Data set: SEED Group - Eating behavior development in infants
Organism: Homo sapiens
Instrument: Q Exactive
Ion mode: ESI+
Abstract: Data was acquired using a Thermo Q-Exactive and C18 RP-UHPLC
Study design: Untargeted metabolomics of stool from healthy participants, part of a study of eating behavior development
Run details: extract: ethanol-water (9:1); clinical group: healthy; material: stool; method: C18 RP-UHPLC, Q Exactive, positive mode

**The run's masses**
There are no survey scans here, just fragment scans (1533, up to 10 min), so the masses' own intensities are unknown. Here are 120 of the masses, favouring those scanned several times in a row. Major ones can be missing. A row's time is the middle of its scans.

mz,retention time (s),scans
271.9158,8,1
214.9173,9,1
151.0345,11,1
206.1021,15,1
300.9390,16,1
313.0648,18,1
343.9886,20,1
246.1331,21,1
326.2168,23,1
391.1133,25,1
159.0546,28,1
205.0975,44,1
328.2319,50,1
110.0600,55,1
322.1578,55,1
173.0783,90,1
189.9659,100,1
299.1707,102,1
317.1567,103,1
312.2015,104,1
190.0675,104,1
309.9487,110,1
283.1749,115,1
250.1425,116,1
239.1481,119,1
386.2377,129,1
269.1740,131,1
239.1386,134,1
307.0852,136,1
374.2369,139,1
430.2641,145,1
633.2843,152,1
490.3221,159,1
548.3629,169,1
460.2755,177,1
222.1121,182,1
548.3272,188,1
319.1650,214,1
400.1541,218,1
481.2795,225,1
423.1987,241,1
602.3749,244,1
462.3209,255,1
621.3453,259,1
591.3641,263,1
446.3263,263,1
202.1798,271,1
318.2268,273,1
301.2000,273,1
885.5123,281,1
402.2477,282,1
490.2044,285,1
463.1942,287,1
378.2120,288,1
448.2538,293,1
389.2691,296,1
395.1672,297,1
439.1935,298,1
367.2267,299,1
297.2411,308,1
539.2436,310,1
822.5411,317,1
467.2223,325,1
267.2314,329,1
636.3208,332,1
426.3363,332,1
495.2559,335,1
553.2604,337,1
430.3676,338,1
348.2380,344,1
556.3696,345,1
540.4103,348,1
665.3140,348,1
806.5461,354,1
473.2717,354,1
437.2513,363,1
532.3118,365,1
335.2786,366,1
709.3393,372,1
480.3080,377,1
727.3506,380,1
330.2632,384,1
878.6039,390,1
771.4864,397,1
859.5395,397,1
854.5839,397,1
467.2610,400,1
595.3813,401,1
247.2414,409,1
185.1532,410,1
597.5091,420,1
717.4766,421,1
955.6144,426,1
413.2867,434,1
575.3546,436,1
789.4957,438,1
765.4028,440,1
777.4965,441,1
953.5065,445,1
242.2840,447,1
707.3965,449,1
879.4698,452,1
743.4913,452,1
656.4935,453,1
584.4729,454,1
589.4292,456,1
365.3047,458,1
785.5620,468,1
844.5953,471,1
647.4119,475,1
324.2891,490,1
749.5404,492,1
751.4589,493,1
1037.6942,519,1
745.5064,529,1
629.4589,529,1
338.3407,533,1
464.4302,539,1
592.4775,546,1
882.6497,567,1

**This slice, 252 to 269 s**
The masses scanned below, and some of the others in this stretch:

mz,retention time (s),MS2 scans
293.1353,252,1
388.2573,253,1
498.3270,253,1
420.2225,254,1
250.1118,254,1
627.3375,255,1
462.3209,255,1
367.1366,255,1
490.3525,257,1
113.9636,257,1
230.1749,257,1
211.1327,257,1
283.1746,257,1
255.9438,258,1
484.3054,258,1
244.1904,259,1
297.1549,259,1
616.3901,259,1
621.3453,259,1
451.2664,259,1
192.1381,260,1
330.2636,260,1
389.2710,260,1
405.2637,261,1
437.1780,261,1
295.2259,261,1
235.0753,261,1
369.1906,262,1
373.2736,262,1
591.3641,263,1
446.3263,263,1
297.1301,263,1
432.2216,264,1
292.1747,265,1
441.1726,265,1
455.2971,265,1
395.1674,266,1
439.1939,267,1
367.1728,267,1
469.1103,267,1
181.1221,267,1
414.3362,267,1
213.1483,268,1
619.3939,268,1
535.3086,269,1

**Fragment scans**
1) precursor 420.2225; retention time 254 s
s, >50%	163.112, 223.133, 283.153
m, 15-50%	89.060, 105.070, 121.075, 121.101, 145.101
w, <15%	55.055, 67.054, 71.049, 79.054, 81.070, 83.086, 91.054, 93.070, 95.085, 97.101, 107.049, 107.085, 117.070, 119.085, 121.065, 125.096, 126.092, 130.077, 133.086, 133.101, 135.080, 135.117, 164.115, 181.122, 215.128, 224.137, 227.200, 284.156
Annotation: Ion C19H34NO9+, likely [M+NH4]+ of C19H30O9; structure open. (p = 0.99).
Annotated peaks:
- m/z 283.153 C15H23O5+
- m/z 227.200 C14H27O2+
- m/z 223.133 C13H19O3+
- m/z 215.128 C11H19O4+
- m/z 181.122 C11H17O2+
- m/z 163.112 C11H15O+
- m/z 145.101 C11H13+
- m/z 135.117 C10H15+
- m/z 125.096 C8H13O+
- m/z 121.101 C9H13+
- m/z 121.065 C8H9O+
- m/z 119.085 C9H11+
- m/z 117.070 C9H9+
- m/z 107.085 C8H11+
- m/z 105.070 C8H9+
- m/z 97.101 C7H13+
- m/z 93.070 C7H9+
- m/z 91.054 C7H7+
- m/z 89.060 C4H9O2+
- m/z 83.086 C6H11+
- m/z 81.070 C6H9+
- m/z 79.054 C6H7+
- m/z 71.049 C4H7O+
- m/z 67.054 C5H7+
- m/z 55.055 C4H7+
Possible structures for C19H30O9 [M+NH4]+ (probability):
- CC(=O)OCC(OC(C)=O)C(OC(C)=O)C1OC(C)(C)CC(OC(C)=O)C1C (7%)
- CCC(OC(C)=O)C(C)C1OC(OC(C)=O)(C(=O)OC)CC(OC(C)=O)C1C (3%)
- something else (90%)

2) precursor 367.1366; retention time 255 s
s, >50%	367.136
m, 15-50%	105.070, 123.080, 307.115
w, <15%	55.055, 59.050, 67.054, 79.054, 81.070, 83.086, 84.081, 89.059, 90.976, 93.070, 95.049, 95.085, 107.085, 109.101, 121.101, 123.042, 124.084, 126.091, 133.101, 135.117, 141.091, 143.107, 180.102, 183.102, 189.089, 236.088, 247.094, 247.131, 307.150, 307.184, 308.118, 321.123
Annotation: Ion C16H24NaO8+, likely [M+Na]+ of C16H24O8; structure open. (p = 0.97). Class: Carboxylic acids and derivatives.
Annotated peaks:
- m/z 367.136 precursor
- m/z 307.115 C14H20NaO6+ (loss of C2H4O2)
- m/z 247.094 C12H16NaO4+
- m/z 189.089 C10H14NaO2+
- m/z 183.102 C10H15O3+
- m/z 143.107 C8H15O2+
- m/z 141.091 C8H13O2+
- m/z 123.080 C8H11O+
- m/z 109.101 C8H13+
- m/z 107.085 C8H11+
- m/z 105.070 C8H9+
- m/z 95.085 C7H11+
- m/z 95.049 C6H7O+
- m/z 93.070 C7H9+
- m/z 89.059 C4H9O2+
- m/z 83.086 C6H11+
- m/z 81.070 C6H9+
- m/z 79.054 C6H7+
- m/z 67.054 C5H7+
- m/z 59.050 C3H7O+
- m/z 55.055 C4H7+
Possible structures for C16H24O8 [M+Na]+ (probability):
- CC(=O)OC1C(C)C(C)C(OC(C)=O)C(OC(C)=O)C1OC(C)=O (25%)
- [(2R,3S)-2,3,5-triacetyloxyoct-7-enyl] acetate, C=CCC(CC(OC(C)=O)C(COC(C)=O)OC(C)=O)OC(C)=O (6%)
- (2,3,4-triacetyloxy-5-methylcyclohexyl)methyl acetate, CC(=O)OCC1CC(C)C(OC(C)=O)C(OC(C)=O)C1OC(C)=O (5%)
- [(1R,2S,5R,6S)-2,5,6-triacetyloxycyclooctyl] acetate, CC(=O)OC1CCC(OC(C)=O)C(OC(C)=O)CCC1OC(C)=O (4%)
- something else (60%)

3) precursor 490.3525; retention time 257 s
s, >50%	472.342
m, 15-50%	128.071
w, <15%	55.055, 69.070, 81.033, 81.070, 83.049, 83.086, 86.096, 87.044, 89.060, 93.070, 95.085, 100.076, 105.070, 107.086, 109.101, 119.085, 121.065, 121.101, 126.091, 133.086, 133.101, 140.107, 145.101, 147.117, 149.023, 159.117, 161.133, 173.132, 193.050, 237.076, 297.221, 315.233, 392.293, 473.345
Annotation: The ion is C29H48NO5+. (p = 0.99).
Annotated peaks:
- m/z 472.342 C29H46NO4+ (loss of H2O)
- m/z 237.076 C12H13O5+
- m/z 161.133 C12H17+
- m/z 128.071 C6H10NO2+
- m/z 100.076 C5H10NO+
- m/z 95.085 C7H11+

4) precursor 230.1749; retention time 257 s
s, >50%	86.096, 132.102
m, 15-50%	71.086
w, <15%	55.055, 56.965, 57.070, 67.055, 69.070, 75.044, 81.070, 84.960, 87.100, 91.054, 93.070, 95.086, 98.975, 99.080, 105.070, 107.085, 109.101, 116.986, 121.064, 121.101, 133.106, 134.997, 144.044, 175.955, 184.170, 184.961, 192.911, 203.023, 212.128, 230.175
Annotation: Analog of Leu-C7:0 (CCCCCCC(=O)NC(CC(C)C)C(=O)O); mass difference -14.0157, -CH2. So [M+H]+ of C12H23NO3. Most simply one CH2 fewer (demethylated form or lower homolog), position undetermined. Treat the relationship as a lead only.
Annotated peaks:
- m/z 230.175 precursor
- m/z 184.170 C11H22NO+ (loss of CH2O2)
- m/z 132.102 C6H14NO2+ (loss of C6H10O)
- m/z 99.080 C6H11O+
- m/z 95.086 C7H11+
- m/z 86.096 C5H12N+
- m/z 81.070 C6H9+
- m/z 71.086 C5H11+
- m/z 69.070 C5H9+
- m/z 57.070 C4H9+
- m/z 55.055 C4H7+

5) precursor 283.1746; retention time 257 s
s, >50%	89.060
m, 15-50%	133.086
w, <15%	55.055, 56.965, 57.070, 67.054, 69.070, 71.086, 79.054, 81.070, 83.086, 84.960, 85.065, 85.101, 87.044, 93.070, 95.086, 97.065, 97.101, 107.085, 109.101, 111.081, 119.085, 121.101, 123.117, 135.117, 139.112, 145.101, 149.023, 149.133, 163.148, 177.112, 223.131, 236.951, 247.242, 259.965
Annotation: Hexaethylene glycol, OCCOCCOCCOCCOCCOCCO or a close isomer (C12H26O7, [M+H]+). (p = 0.91).
Annotated peaks:
- m/z 177.112 C8H17O4+
- m/z 149.133 C11H17+
- m/z 135.117 C10H15+
- m/z 123.117 C9H15+
- m/z 121.101 C9H13+
- m/z 109.101 C8H13+
- m/z 107.085 C8H11+
- m/z 97.101 C7H13+
- m/z 95.086 C7H11+
- m/z 93.070 C7H9+
- m/z 89.060 C4H9O2+
- m/z 85.101 C6H13+
- m/z 83.086 C6H11+
- m/z 81.070 C6H9+
- m/z 71.086 C5H11+
- m/z 69.070 C5H9+
- m/z 67.054 C5H7+
- m/z 57.070 C4H9+
- m/z 55.055 C4H7+
Possible structures for C12H26O7 [M+H]+ (probability):
- Hexaethylene glycol, OCCOCCOCCOCCOCCOCCO (46%)
- something else (54%)

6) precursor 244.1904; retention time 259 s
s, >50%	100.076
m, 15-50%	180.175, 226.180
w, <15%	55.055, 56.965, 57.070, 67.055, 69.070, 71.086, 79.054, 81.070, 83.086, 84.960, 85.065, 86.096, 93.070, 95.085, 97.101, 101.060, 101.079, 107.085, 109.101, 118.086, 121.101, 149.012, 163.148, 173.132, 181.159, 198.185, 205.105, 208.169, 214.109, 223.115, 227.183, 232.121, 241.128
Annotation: Ion C13H26NO3+, likely [M+H]+ of C13H25NO3; structure open. (p = 0.89). Class: Fatty Acyls.
Annotated peaks:
- m/z 226.180 C13H24NO2+ (loss of H2O)
- m/z 180.175 C12H22N+ (loss of CH2O2 + H2O)
- m/z 163.148 C12H19+
- m/z 118.086 C5H12NO2+
- m/z 107.085 C8H11+
- m/z 101.060 C5H9O2+
- m/z 100.076 C5H10NO+
- m/z 95.085 C7H11+
- m/z 93.070 C7H9+
- m/z 83.086 C6H11+
- m/z 81.070 C6H9+
- m/z 67.055 C5H7+
- m/z 57.070 C4H9+
Possible structures for C13H25NO3 [M+H]+ (probability):
- 13-amino-13-oxotridecanoic acid, NC(=O)CCCCCCCCCCCC(=O)O (in silico) (21%)
- something else (79%)

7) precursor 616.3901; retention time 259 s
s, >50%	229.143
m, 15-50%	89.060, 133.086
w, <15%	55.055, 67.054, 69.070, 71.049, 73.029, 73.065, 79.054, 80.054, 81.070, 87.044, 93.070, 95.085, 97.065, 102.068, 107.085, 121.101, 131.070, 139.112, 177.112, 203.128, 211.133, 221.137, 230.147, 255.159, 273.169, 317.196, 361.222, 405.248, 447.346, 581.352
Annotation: Ion C28H58NO13+, likely [M+NH4]+ of C28H54O13; structure open. (p = 0.96).
Annotated peaks:
- m/z 317.196 C16H29O6+
- m/z 273.169 C14H25O5+
- m/z 229.143 C12H21O4+
- m/z 177.112 C8H17O4+
- m/z 139.112 C9H15O+
- m/z 121.101 C9H13+
- m/z 89.060 C4H9O2+
- m/z 87.044 C4H7O2+
Possible structures for C28H54O13 [M+NH4]+ (probability):
- O=C(CCCCCCCCC(=O)OCCOCCOCCOCCOCCO)OCCOCCOCCOCCO (in silico) (9%)
- O=C(O)CCCCCCCCC(=O)OCCOCCOCCOCCOCCOCCOCCOCCOCCO (in silico) (7%)
- something else (84%)

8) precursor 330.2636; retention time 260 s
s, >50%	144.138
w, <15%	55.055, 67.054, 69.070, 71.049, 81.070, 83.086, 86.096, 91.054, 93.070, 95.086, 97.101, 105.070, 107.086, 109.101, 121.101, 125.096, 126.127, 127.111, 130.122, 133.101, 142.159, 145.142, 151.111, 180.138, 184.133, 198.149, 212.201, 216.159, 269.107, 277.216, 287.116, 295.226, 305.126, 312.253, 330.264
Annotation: Ion C18H36NO4+, likely [M+H]+ of C18H35NO4; structure open. (p = 0.78).
Annotated peaks:
- m/z 330.264 precursor
- m/z 312.253 C18H34NO3+ (loss of H2O)
- m/z 295.226 C18H31O3+ (loss of H2O + NH3)
- m/z 198.149 C11H20NO2+
- m/z 144.138 C8H18NO+
- m/z 142.159 C9H20N+
- m/z 130.122 C7H16NO+
- m/z 109.101 C8H13+
- m/z 83.086 C6H11+
- m/z 67.054 C5H7+

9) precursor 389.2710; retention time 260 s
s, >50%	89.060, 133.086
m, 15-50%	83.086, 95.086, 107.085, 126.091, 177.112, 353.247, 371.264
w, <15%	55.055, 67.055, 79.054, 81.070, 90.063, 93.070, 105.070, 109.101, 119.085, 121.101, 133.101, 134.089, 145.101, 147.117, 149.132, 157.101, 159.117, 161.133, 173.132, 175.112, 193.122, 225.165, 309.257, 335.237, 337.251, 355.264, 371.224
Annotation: The ion is C24H37O4+. (p = 0.99). Class: Steroids and steroid derivatives.
Annotated peaks:
- m/z 353.247 C24H33O2+ (loss of 2 H2O)
- m/z 335.237 C24H31O+ (loss of 3 H2O)
- m/z 309.257 C23H33+ (loss of CH4O4)
- m/z 225.165 C17H21+
- m/z 193.122 C12H17O2+
- m/z 175.112 C12H15O+
- m/z 173.132 C13H17+
- m/z 161.133 C12H17+
- m/z 159.117 C12H15+
- m/z 157.101 C12H13+
- m/z 149.132 C11H17+
- m/z 147.117 C11H15+
- m/z 145.101 C11H13+
- m/z 121.101 C9H13+
- m/z 119.085 C9H11+
- m/z 109.101 C8H13+
- m/z 107.085 C8H11+
- m/z 105.070 C8H9+
- m/z 95.086 C7H11+
- m/z 93.070 C7H9+
- m/z 83.086 C6H11+
- m/z 81.070 C6H9+
- m/z 79.054 C6H7+
- m/z 67.055 C5H7+
- m/z 55.055 C4H7+

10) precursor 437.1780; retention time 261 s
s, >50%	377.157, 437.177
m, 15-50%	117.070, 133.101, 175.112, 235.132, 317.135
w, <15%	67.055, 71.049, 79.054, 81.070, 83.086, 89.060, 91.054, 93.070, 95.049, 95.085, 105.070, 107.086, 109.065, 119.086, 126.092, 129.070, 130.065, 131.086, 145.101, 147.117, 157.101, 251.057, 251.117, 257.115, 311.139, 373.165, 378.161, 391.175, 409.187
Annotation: Ion C20H30NaO9+, likely [M+Na]+ of C20H30O9; structure open. (p = 0.96).
Annotated peaks:
- m/z 437.177 precursor
- m/z 377.157 C18H26NaO7+ (loss of C2H4O2)
- m/z 317.135 C16H22NaO5+
- m/z 257.115 C14H18NaO3+
- m/z 235.132 C14H19O3+
- m/z 175.112 C12H15O+
- m/z 157.101 C12H13+
- m/z 147.117 C11H15+
- m/z 145.101 C11H13+
- m/z 131.086 C10H11+
- m/z 129.070 C10H9+
- m/z 119.086 C9H11+
- m/z 117.070 C9H9+
- m/z 109.065 C7H9O+
- m/z 107.086 C8H11+
- m/z 105.070 C8H9+
- m/z 95.085 C7H11+
- m/z 95.049 C6H7O+
- m/z 93.070 C7H9+
- m/z 91.054 C7H7+
- m/z 89.060 C4H9O2+
- m/z 83.086 C6H11+
- m/z 81.070 C6H9+
- m/z 79.054 C6H7+
- m/z 71.049 C4H7O+
- m/z 67.055 C5H7+

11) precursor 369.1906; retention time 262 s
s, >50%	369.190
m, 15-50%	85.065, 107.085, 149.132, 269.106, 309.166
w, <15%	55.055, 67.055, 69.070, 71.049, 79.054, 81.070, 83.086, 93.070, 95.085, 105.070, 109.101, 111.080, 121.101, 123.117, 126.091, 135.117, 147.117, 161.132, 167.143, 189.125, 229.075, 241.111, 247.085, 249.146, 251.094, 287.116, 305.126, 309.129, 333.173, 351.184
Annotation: Ion C17H30NaO7+, likely [M+Na]+ of C17H30O7; structure open. (p = 0.92).
Annotated peaks:
- m/z 369.190 precursor
- m/z 309.166 C15H26NaO5+ (loss of C2H4O2)
- m/z 309.129 C14H22NaO6+ (loss of C3H8O)
- m/z 249.146 C13H22NaO3+
- m/z 189.125 C11H18NaO+
- m/z 167.143 C11H19O+
- m/z 161.132 C12H17+
- m/z 149.132 C11H17+
- m/z 147.117 C11H15+
- m/z 135.117 C10H15+
- m/z 123.117 C9H15+
- m/z 121.101 C9H13+
- m/z 111.080 C7H11O+
- m/z 109.101 C8H13+
- m/z 107.085 C8H11+
- m/z 105.070 C8H9+
- m/z 95.085 C7H11+
- m/z 93.070 C7H9+
- m/z 85.065 C5H9O+
- m/z 83.086 C6H11+
- m/z 81.070 C6H9+
- m/z 79.054 C6H7+
- m/z 71.049 C4H7O+
- m/z 69.070 C5H9+
- m/z 67.055 C5H7+
- m/z 55.055 C4H7+

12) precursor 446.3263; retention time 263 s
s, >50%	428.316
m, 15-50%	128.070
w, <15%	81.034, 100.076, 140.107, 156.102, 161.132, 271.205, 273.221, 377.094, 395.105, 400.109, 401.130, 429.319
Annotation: The ion is C27H44NO4+. (p = 1.00).
Annotated peaks:
- m/z 428.316 C27H42NO3+ (loss of H2O)
- m/z 128.070 C6H10NO2+

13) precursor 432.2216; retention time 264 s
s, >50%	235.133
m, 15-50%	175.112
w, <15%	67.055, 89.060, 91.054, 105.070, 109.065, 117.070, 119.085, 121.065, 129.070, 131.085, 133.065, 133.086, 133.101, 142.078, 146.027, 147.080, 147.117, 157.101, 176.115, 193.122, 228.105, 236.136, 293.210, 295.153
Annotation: Elutes with scan 10, and together they fit one molecule, C20H30O9, as [M+Na]+ there and [M+NH4]+ here. That would make the ion C20H34NO9+.
Annotated peaks:
- m/z 295.153 C16H23O5+
- m/z 235.133 C14H19O3+
- m/z 175.112 C12H15O+
- m/z 157.101 C12H13+
- m/z 131.085 C10H11+
- m/z 117.070 C9H9+
- m/z 89.060 C4H9O2+

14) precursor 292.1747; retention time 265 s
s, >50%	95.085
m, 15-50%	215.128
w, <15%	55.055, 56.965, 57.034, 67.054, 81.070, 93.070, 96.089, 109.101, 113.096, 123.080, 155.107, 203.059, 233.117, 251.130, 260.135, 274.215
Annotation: Ion C13H26NO6+, likely [M+NH4]+ of C13H22O6; structure open. (p = 0.98). Class: Carboxylic acids and derivatives.
Annotated peaks:
- m/z 215.128 C11H19O4+ (loss of C2H7NO2)
- m/z 155.107 C9H15O2+
- m/z 113.096 C7H13O+
- m/z 95.085 C7H11+
- m/z 67.054 C5H7+

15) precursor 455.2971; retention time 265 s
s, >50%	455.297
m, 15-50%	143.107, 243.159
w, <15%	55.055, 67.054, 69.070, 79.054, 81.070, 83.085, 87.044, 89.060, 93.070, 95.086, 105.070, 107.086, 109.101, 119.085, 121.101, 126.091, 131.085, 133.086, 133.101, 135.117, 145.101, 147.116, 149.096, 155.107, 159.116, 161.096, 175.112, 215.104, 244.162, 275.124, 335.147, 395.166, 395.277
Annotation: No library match. No confident formula. Precursor loses C2H4O2 to 395.277. By mass alone: 159.116 C12H15+, 147.116 C11H15+, 145.101 C11H13+, 135.117 C10H15+, 131.085 C10H11+, 121.101 C9H13+, 119.085 C9H11+, 109.101 C8H13+, 107.086 C8H11+, 105.070 C8H9+, 95.086 C7H11+, 93.070 C7H9+, 89.060 C4H9O2+, 87.044 C4H7O2+, 83.085 C6H11+, 81.070 C6H9+, 79.054 C6H7+, 69.070 C5H9+, 67.054 C5H7+, 55.055 C4H7+. Often a marker: 89.060 (polyethylene glycol unit); isomers are possible.

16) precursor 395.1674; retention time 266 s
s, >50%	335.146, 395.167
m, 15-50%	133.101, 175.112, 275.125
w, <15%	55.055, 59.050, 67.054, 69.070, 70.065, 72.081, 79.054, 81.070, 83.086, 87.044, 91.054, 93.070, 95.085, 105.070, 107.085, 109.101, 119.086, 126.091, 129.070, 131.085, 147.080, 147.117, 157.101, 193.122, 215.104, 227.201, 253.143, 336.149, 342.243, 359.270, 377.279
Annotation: Ion C18H28NaO8+, likely [M+Na]+ of C18H28O8; structure open. (p = 0.98). Class: Carboxylic acids and derivatives.
Annotated peaks:
- m/z 395.167 precursor
- m/z 335.146 C16H24NaO6+ (loss of C2H4O2)
- m/z 275.125 C14H20NaO4+
- m/z 227.201 C14H27O2+
- m/z 215.104 C12H16NaO2+
- m/z 193.122 C12H17O2+
- m/z 175.112 C12H15O+
- m/z 157.101 C12H13+
- m/z 147.117 C11H15+
- m/z 147.080 C10H11O+
- m/z 131.085 C10H11+
- m/z 119.086 C9H11+
- m/z 109.101 C8H13+
- m/z 105.070 C8H9+
- m/z 95.085 C7H11+
- m/z 93.070 C7H9+
- m/z 91.054 C7H7+
- m/z 87.044 C4H7O2+
- m/z 83.086 C6H11+
- m/z 81.070 C6H9+
- m/z 69.070 C5H9+
- m/z 67.054 C5H7+
- m/z 59.050 C3H7O+
- m/z 55.055 C4H7+
Possible structures for C18H28O8 [M+Na]+ (probability):
- CC(=O)OC(C)CC(CC(CC1CCCC(=O)O1)OC(C)=O)OC(C)=O (in silico) (6%)
- CC(=O)OC(C)C(OC(C)=O)C(OC(C)=O)C1(C)OC(=O)CCC1(C)C (4%)
- something else (90%)

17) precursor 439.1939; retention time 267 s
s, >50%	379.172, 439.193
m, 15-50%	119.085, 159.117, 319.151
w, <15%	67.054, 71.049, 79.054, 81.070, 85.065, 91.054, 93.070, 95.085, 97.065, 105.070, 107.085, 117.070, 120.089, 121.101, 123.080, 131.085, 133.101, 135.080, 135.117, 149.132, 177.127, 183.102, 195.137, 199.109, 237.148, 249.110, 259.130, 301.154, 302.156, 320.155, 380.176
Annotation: Ion C20H32NaO9+, likely [M+Na]+ of C20H32O9; structure open. (p = 0.99). Class: Carboxylic acids and derivatives.
Annotated peaks:
- m/z 439.193 precursor
- m/z 379.172 C18H28NaO7+ (loss of C2H4O2)
- m/z 319.151 C16H24NaO5+
- m/z 259.130 C14H20NaO3+
- m/z 237.148 C14H21O3+
- m/z 183.102 C10H15O3+
- m/z 177.127 C12H17O+
- m/z 159.117 C12H15+
- m/z 135.117 C10H15+
- m/z 131.085 C10H11+
- m/z 123.080 C8H11O+
- m/z 119.085 C9H11+
- m/z 117.070 C9H9+
- m/z 107.085 C8H11+
- m/z 105.070 C8H9+
- m/z 93.070 C7H9+
- m/z 91.054 C7H7+
- m/z 81.070 C6H9+

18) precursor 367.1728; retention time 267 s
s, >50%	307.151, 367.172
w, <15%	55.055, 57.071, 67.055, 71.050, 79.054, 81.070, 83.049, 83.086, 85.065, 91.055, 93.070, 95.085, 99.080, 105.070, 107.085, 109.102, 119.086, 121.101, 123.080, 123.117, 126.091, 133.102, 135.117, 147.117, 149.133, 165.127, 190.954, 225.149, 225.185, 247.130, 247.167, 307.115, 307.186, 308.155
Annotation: Ion C17H28NaO7+, likely [M+Na]+ of C17H28O7; structure open. (p = 0.94). Class: Carboxylic acids and derivatives.
Annotated peaks:
- m/z 367.172 precursor
- m/z 307.151 C15H24NaO5+ (loss of C2H4O2)
- m/z 307.115 C14H20NaO6+ (loss of C3H8O)
- m/z 247.130 C13H20NaO3+
- m/z 165.127 C11H17O+
- m/z 147.117 C11H15+
- m/z 123.080 C8H11O+
- m/z 107.085 C8H11+
- m/z 105.070 C8H9+
- m/z 95.085 C7H11+
- m/z 93.070 C7H9+
- m/z 83.086 C6H11+
- m/z 81.070 C6H9+
- m/z 67.055 C5H7+

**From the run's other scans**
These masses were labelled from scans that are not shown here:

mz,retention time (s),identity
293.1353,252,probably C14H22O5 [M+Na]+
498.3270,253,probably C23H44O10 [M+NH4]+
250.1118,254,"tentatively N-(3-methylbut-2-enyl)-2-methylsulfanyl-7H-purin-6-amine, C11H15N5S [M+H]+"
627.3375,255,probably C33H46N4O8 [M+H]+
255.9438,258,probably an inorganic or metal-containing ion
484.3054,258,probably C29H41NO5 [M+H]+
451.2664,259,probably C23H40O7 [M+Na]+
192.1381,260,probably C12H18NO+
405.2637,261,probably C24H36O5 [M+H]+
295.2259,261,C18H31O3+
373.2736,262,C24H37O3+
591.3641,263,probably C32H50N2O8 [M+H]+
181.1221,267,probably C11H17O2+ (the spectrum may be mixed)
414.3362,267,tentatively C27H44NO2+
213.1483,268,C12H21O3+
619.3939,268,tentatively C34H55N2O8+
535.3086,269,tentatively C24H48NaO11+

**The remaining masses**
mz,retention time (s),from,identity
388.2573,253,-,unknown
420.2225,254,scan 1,probably C19H30O9 [M+NH4]+
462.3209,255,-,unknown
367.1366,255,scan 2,probably C16H24O8 [M+Na]+
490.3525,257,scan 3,C29H48NO5+
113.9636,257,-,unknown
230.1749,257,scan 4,probably C12H23NO3 [M+H]+
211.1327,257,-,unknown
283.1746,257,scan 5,"Hexaethylene glycol or an isomer, C12H26O7 [M+H]+, usually a lab contaminant"
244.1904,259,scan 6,probably C13H25NO3 [M+H]+
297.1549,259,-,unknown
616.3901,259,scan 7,probably C28H54O13 [M+NH4]+
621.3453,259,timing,probably [M+Na]+ of the molecule that gives 616.3901 (C28H54O13)
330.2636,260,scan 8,probably C18H35NO4 [M+H]+
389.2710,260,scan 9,C24H37O4+
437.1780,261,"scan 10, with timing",probably [M+Na]+ of the molecule that gives 432.2216 (C20H30O9)
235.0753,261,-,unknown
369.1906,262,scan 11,probably C17H30O7 [M+Na]+
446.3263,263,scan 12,C27H44NO4+
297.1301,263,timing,probably [M+Na]+ of the molecule that gives 292.1747 (C13H22O6)
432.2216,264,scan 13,probably C20H30O9 [M+NH4]+
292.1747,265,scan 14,probably C13H22O6 [M+NH4]+
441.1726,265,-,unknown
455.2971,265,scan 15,unknown
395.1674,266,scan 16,probably C18H28O8 [M+Na]+
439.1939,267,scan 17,probably C20H32O9 [M+Na]+
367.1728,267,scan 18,probably C17H28O7 [M+Na]+
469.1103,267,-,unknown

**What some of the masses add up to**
- At 259 s, 2 masses probably come from one molecule, C28H54O13: 616.3901 [M+NH4]+ and 621.3453 [M+Na]+.
- At 264 s, 2 masses probably come from one molecule, C20H30O9: 432.2216 [M+NH4]+ and 437.1780 [M+Na]+.
- At 265 s, 2 masses probably come from one molecule, C13H22O6: 292.1747 [M+NH4]+ and 297.1301 [M+Na]+.